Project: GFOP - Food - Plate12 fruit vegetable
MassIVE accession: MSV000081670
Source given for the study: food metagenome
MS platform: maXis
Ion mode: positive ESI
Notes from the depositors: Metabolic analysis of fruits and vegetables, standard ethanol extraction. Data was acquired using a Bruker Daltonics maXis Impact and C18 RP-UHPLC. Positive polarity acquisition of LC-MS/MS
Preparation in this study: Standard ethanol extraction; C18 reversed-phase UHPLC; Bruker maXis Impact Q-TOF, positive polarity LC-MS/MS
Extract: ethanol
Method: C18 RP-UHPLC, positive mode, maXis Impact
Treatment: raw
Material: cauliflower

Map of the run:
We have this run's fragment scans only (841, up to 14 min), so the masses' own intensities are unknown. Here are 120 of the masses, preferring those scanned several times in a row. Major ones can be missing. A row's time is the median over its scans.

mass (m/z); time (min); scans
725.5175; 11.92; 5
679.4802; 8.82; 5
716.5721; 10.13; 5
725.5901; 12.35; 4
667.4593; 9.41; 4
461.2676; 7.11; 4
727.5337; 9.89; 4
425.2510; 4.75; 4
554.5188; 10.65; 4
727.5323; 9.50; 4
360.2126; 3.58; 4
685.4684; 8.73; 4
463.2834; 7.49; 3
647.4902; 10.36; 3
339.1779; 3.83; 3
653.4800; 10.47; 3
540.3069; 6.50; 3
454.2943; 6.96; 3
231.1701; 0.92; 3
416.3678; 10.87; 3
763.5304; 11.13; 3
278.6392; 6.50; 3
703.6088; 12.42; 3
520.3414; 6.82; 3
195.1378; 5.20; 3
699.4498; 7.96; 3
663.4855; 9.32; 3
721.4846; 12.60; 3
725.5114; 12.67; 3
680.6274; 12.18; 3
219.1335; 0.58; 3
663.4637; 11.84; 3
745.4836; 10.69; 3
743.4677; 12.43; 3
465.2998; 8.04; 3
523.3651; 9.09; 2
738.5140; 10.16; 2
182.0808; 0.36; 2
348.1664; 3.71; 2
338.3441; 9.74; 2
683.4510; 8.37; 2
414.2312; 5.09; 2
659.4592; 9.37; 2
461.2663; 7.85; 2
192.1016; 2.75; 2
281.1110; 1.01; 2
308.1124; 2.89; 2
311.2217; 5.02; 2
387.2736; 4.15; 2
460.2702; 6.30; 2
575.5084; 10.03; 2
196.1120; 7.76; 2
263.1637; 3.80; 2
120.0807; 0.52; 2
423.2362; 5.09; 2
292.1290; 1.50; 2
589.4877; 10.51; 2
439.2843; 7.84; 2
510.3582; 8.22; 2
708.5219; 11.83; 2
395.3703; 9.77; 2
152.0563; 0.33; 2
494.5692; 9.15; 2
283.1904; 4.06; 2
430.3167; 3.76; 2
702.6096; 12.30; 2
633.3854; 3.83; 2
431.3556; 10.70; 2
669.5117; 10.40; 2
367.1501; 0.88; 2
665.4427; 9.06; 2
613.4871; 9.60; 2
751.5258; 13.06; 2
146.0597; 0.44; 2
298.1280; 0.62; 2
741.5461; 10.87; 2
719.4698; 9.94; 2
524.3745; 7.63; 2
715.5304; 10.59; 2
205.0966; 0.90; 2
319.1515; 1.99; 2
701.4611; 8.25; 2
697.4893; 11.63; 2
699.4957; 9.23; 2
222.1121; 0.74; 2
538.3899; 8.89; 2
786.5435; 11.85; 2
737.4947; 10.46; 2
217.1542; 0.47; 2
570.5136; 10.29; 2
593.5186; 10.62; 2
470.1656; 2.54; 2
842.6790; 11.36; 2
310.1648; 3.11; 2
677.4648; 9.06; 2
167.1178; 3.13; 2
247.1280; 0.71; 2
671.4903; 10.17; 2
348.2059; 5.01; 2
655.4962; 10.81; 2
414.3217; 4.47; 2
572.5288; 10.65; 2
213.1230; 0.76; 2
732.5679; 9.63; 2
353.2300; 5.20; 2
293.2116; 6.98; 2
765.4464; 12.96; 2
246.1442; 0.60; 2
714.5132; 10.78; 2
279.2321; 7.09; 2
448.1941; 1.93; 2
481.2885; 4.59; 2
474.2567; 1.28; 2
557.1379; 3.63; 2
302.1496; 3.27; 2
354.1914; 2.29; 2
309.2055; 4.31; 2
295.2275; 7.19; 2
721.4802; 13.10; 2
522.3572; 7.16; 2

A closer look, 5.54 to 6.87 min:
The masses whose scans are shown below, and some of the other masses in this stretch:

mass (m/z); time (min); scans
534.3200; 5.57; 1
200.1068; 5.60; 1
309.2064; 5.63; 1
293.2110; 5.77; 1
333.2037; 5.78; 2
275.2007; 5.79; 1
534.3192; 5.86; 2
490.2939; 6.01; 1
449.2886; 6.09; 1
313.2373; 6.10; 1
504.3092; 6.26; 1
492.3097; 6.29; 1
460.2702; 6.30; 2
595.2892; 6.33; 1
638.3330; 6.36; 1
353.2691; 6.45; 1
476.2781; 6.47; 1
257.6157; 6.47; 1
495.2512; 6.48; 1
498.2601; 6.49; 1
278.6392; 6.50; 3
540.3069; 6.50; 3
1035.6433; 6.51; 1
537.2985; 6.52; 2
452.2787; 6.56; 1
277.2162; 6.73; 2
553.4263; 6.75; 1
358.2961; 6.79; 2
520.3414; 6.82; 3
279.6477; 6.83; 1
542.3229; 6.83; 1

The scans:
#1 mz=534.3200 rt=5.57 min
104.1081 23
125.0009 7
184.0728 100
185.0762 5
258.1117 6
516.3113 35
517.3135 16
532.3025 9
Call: Probably PC 18:2, C26H48NO8P, as [M+H]+. Confidence 0.85.
Peaks: 104.1081 C5H14NO+; 125.0009 C2H6O4P+; 184.0728 C5H15NO4P+; 516.3113 C26H47NO7P+

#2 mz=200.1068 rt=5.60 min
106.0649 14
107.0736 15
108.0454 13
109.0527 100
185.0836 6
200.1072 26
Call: Tentatively 3-(4-methylanilino)phenol, Cc1ccc(Nc2cccc(O)c2)cc1 or a related isomer (C13H13NO, [M+H]+). Confidence 0.50.
Peaks: 106.0649 C7H8N+; 108.0454 C6H6NO+; 200.1072 C13H14NO+ precursor

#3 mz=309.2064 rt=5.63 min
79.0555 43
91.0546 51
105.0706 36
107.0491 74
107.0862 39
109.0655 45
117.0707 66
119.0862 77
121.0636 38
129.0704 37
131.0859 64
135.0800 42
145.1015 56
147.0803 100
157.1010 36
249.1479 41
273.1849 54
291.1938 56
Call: Level 3: related to the [M+H-H2O]+ ion of FA 18:4+1O, CCC=CCC1C(=O)C=CC1CCCCCCCC(=O)O, with +H2O2 (+34.0055 Da). Ion formula C18H29O4+. Probably two hydroxyls across a double bond; the site is not known. The link is tentative.
Peaks: 79.0555 C6H7+; 91.0546 C7H7+; 105.0706 C8H9+; 107.0491 C7H7O+; 107.0862 C8H11+; 109.0655 C7H9O+; 117.0707 C9H9+; 119.0862 C9H11+; 121.0636 C8H9O+; 129.0704 C10H9+; 131.0859 C10H11+; 135.0800 C9H11O+; 145.1015 C11H13+; 147.0803 C10H11O+; 157.1010 C12H13+; 273.1849 C18H25O2+; 291.1938 C18H27O3+

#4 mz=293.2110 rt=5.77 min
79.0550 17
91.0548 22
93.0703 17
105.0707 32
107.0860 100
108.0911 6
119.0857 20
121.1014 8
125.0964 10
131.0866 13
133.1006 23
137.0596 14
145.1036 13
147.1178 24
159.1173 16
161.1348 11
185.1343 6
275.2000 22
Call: Ion formula C18H29O3+; adduct and structure open. Confidence 1.00. Likely class: Fatty Acyls.
Structure candidates, most likely first: 10-OPDA, CCC=CCC1C=CC(=O)C1CCCCCCCC(=O)O as [M+H]+ 9%; 8-(3-hydroxy-5-oxo-2-pent-2-enylcyclopentyl)octanoic acid, CCC=CCC1C(O)CC(=O)C1CCCCCCCC(=O)O as [M+H-H2O]+ 4%; something else 87%
Peaks: 79.0550 C6H7+; 91.0548 C7H7+; 93.0703 C7H9+; 105.0707 C8H9+; 107.0860 C8H11+; 119.0857 C9H11+; 121.1014 C9H13+; 125.0964 C8H13O+; 131.0866 C10H11+; 133.1006 C10H13+; 137.0596 C8H9O2+; 147.1178 C11H15+; 159.1173 C12H15+; 275.2000 C18H27O2+

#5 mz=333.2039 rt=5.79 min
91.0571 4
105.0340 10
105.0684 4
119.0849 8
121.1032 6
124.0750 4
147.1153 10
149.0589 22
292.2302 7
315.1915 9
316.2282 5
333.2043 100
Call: Tentative composition C20H29O4+. This spectrum alone may not be enough to confirm it.

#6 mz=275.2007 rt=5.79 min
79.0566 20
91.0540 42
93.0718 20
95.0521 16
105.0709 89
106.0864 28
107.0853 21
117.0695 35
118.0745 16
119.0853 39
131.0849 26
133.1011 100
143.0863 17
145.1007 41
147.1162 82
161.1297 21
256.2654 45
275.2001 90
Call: Ion formula C18H27O2+; adduct and structure open. Confidence 1.00. Likely class: Fatty Acyls.
Peaks: 91.0540 C7H7+; 105.0709 C8H9+; 107.0853 C8H11+; 117.0695 C9H9+; 119.0853 C9H11+; 131.0849 C10H11+; 133.1011 C10H13+; 143.0863 C11H11+; 145.1007 C11H13+; 147.1162 C11H15+; 275.2001 C18H27O2+ precursor

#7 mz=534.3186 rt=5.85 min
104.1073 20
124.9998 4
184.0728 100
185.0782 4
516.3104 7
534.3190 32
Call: Probably PC 18:2, C26H48NO8P, as [M+H]+. Confidence 0.86.
Peaks: 104.1073 C5H14NO+; 124.9998 C2H6O4P+; 184.0728 C5H15NO4P+; 516.3104 C26H47NO7P+; 534.3190 C26H49NO8P+ precursor

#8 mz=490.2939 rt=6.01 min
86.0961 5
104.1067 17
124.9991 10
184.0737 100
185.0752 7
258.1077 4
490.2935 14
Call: [M+H]+ of LPC 16:3, C24H44NO7P (rule-based lipid annotation).
Peaks: 86.0961 C5H12N+; 104.1067 C5H14NO+; 124.9991 C2H6O4P+; 184.0737 C5H15NO4P+; 490.2935 C24H45NO7P+ precursor

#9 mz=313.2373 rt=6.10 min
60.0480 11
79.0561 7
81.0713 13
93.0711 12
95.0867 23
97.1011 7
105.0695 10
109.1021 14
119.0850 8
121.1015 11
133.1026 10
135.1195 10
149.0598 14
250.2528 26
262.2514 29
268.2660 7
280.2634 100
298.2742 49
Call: Tentative composition C18H33O4+. Much of the strong signal is not assigned to this ion.

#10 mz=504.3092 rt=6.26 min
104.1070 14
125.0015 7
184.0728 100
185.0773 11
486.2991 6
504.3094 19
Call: Fragments are those of a lysophosphatidylcholine. Mass fits LPC 17:3, C25H46NO7P, as [M+H]+.
Peaks: 104.1070 C5H14NO+; 184.0728 C5H15NO4P+; 486.2991 C25H45NO6P+; 504.3094 C25H47NO7P+ precursor

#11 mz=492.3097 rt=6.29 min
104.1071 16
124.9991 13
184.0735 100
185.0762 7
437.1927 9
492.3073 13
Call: lysophosphatidylcholine; LPC 16:2; C24H46NO7P; [M+H]+.
Peaks: 104.1071 C5H14NO+; 124.9991 C2H6O4P+; 184.0735 C5H15NO4P+; 492.3073 C24H47NO7P+ precursor

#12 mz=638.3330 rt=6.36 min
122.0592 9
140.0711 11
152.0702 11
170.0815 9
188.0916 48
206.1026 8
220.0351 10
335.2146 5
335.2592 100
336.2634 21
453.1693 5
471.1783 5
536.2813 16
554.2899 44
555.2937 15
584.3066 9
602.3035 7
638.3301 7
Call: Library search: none. No formula scored well.

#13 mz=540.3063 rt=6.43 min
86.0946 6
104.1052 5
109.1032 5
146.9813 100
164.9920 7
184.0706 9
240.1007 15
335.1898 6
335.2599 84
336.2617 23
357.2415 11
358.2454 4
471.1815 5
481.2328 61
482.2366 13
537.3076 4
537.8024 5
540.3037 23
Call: Likely formula C26H48NO7P ([M+Na]+, ion C26H48NNaO7P+). Confidence 0.97. Likely class: Glycerophospholipids.
Peaks: 146.9813 C2H5NaO4P+; 164.9920 C2H7NaO5P+; 335.2599 C21H35O3+; 481.2328 C23H39NaO7P+; 540.3037 C26H48NNaO7P+ precursor

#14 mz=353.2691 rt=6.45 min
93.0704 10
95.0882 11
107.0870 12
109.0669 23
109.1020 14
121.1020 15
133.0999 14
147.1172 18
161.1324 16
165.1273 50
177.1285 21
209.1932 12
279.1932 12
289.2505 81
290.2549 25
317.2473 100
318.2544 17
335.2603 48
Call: Likely formula C21H36O4 ([M+H]+, ion C21H37O4+). Confidence 0.88.
Peaks: 93.0704 C7H9+; 107.0870 C8H11+; 109.1020 C8H13+; 121.1020 C9H13+; 147.1172 C11H15+; 161.1324 C12H17+; 165.1273 C11H17O+; 177.1285 C12H17O+; 289.2505 C20H33O+; 317.2473 C21H33O2+; 335.2603 C21H35O3+

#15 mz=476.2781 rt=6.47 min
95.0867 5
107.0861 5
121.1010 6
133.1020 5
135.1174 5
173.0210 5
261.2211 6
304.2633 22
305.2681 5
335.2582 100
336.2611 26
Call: Lipid: LPE 18:3 (C23H42NO7P, [M+H]+). The chain is known only by its carbons and double bonds.
Peaks: 95.0867 C7H11+; 107.0861 C8H11+; 121.1010 C9H13+; 133.1020 C10H13+; 135.1174 C10H15+; 173.0210 C3H10O6P+; 261.2211 C18H29O+; 304.2633 C20H34NO+; 335.2582 C21H35O3+

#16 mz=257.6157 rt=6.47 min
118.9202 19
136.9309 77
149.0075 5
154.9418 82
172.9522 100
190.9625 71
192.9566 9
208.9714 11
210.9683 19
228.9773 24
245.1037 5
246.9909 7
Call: Likely inorganic or metal-containing ion. Confidence 0.80.

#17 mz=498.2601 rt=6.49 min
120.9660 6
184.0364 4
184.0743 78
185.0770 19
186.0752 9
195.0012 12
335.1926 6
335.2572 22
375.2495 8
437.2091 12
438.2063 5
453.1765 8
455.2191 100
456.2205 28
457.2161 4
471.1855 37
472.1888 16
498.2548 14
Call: Elutes with scan 15, and the two masses fit one molecule, C23H42NO7P, as [M+H]+ there and [M+Na]+ here. A weak lead: LPE 18:3, C23H42NO7P, [M+Na]+. Confidence 0.62.
Peaks: 375.2495 C21H36NaO4+; 437.2091 C21H35NaO6P+; 455.2191 C21H37NaO7P+; 498.2548 C23H42NNaO7P+ precursor

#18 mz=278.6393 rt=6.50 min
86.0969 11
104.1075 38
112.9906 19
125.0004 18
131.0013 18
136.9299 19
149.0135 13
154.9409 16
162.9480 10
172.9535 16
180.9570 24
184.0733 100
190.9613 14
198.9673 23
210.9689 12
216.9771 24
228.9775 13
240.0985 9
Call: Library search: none. No formula scored well.

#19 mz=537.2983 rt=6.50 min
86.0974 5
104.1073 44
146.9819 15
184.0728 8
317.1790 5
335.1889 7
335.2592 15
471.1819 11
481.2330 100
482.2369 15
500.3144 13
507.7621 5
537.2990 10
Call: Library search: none. No formula scored well. Low-mass fragments fit 104.1073 C5H14NO+, 86.0974 C5H12N+. Possible markers: 104.1073 (choline).

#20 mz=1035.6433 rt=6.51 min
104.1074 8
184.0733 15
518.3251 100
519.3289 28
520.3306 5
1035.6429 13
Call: Comes out with scan 13, and the two masses fit one molecule, C26H48NO7P, as [M+Na]+ there and [2M+H]+ here. So this ion is probably C52H97N2O14P2+.
Peaks: 104.1074 C5H14NO+; 184.0733 C5H15NO4P+; 1035.6429 C52H97N2O14P2+ precursor

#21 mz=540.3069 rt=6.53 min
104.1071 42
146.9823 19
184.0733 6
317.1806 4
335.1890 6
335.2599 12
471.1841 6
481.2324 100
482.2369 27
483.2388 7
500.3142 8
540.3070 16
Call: Likely formula C26H48NO7P ([M+Na]+, ion C26H48NNaO7P+). Confidence 0.95. Likely class: Glycerophospholipids.
Peaks: 104.1071 C5H14NO+; 146.9823 C2H5NaO4P+; 335.2599 C21H35O3+; 481.2324 C23H39NaO7P+

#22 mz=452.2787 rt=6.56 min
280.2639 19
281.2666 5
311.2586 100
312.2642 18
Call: Likely formula C21H42NO7P ([M+H]+, ion C21H43NO7P+). Confidence 0.99.
Peaks: 280.2639 C18H34NO+; 311.2586 C19H35O3+

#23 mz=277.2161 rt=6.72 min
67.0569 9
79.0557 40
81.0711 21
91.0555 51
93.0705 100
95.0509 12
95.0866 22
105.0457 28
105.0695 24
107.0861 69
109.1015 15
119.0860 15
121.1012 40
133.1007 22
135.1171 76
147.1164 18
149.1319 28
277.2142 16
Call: Ion formula C18H29O2+; adduct and structure open. Confidence 1.00.
Peaks: 81.0711 C6H9+; 91.0555 C7H7+; 93.0705 C7H9+; 95.0866 C7H11+; 105.0695 C8H9+; 107.0861 C8H11+; 109.1015 C8H13+; 119.0860 C9H11+; 121.1012 C9H13+; 133.1007 C10H13+; 135.1171 C10H15+; 147.1164 C11H15+; 149.1319 C11H17+; 277.2142 C18H29O2+ precursor

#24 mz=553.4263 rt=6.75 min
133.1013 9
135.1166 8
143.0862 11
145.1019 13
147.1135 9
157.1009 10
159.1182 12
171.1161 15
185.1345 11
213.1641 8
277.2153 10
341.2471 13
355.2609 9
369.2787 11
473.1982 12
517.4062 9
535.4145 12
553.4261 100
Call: Tentative composition C36H57O4+. Confidence 0.69.
Peaks: 133.1013 C10H13+; 135.1166 C10H15+; 143.0862 C11H11+; 145.1019 C11H13+; 157.1009 C12H13+; 159.1182 C12H15+; 171.1161 C13H15+; 213.1641 C16H21+; 277.2153 C18H29O2+; 341.2471 C23H33O2+; 355.2609 C24H35O2+; 369.2787 C25H37O2+; 517.4062 C36H53O2+; 535.4145 C36H55O3+; 553.4261 C36H57O4+ precursor

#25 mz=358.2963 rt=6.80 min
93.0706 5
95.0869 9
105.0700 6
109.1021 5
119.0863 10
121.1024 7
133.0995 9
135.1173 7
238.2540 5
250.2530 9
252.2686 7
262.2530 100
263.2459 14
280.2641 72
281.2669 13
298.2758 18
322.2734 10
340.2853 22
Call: Ion formula C20H40NO4+; adduct and structure open. Confidence 1.00.
Peaks: 93.0706 C7H9+; 95.0869 C7H11+; 105.0700 C8H9+; 109.1021 C8H13+; 119.0863 C9H11+; 121.1024 C9H13+; 135.1173 C10H15+; 238.2540 C16H32N+; 250.2530 C17H32N+; 252.2686 C17H34N+; 262.2530 C18H32N+; 280.2641 C18H34NO+; 298.2758 C18H36NO2+; 322.2734 C20H36NO2+; 340.2853 C20H38NO3+

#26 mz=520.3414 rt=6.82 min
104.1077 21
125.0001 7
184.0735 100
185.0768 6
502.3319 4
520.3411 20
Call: LPC 18:2, C26H50NO7P, [M+H]+; lysophosphatidylcholine by its class-specific fragments. Double-bond position and branching are not determined.
Peaks: 104.1077 C5H14NO+; 125.0001 C2H6O4P+; 184.0735 C5H15NO4P+; 502.3319 C26H49NO6P+; 520.3411 C26H51NO7P+ precursor

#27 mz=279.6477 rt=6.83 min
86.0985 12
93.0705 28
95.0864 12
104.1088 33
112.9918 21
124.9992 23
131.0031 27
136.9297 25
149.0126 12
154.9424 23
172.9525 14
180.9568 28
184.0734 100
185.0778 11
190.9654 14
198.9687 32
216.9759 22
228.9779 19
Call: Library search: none. No formula scored well.

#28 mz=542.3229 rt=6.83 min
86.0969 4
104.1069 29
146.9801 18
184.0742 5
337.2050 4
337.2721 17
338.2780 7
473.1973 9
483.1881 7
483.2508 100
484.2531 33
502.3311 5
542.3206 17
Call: Elutes with scan 26, and together they fit one molecule, C26H50NO7P, as [M+H]+ there and [M+Na]+ here. That would make the ion C26H50NNaO7P+.
Peaks: 86.0969 C5H12N+; 104.1069 C5H14NO+; 483.2508 C23H41NaO7P+; 542.3206 C26H50NNaO7P+ precursor

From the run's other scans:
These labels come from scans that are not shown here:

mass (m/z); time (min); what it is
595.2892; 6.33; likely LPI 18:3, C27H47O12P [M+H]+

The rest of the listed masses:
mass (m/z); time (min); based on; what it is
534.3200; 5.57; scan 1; likely PC 18:2, C26H48NO8P [M+H]+
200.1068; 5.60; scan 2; tentatively 3-(4-methylanilino)phenol or an isomer, C13H13NO [M+H]+
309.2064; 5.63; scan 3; C18H29O4+
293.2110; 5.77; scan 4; C18H29O3+
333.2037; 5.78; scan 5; tentatively C20H29O4+
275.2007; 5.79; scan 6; C18H27O2+
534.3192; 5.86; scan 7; likely PC 18:2, C26H48NO8P [M+H]+
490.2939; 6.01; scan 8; LPC 16:3, C24H44NO7P [M+H]+
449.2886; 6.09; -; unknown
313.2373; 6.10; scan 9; tentatively C18H33O4+ (the spectrum may be mixed)
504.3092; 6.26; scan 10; LPC 17:3, C25H46NO7P [M+H]+
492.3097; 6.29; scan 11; LPC 16:2, C24H46NO7P [M+H]+
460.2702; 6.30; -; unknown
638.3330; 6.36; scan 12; unknown
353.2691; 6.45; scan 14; probably C21H36O4 [M+H]+
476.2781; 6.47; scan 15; LPE 18:3, C23H42NO7P [M+H]+
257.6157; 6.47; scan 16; probably an inorganic or metal-containing ion
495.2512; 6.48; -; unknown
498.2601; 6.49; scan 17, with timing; probably [M+Na]+ of the molecule that gives 476.2781 (LPE 18:3)
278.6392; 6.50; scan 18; unknown
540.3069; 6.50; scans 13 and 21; probably C26H48NO7P [M+Na]+
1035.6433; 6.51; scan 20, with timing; probably [2M+H]+ of the molecule that gives 540.3069 (C26H48NO7P)
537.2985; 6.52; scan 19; unknown
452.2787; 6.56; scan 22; probably C21H42NO7P [M+H]+
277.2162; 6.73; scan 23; C18H29O2+
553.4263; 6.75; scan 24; tentatively C36H57O4+
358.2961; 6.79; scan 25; C20H40NO4+
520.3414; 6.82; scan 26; LPC 18:2, C26H50NO7P [M+H]+
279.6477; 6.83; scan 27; unknown
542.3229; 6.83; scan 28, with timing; probably [M+Na]+ of the molecule that gives 520.3414 (LPC 18:2)

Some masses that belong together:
- At 6.47 min, 2 masses probably come from one molecule, LPE 18:3 (C23H42NO7P): 476.2781 [M+H]+ and 498.2601 [M+Na]+.
- At 6.50 min, 2 masses probably come from one molecule, C26H48NO7P: 540.3069 [M+Na]+ and 1035.6433 [2M+H]+.
- At 6.82 min, 2 masses probably come from one molecule, LPC 18:2 (C26H50NO7P): 520.3414 [M+H]+ and 542.3229 [M+Na]+.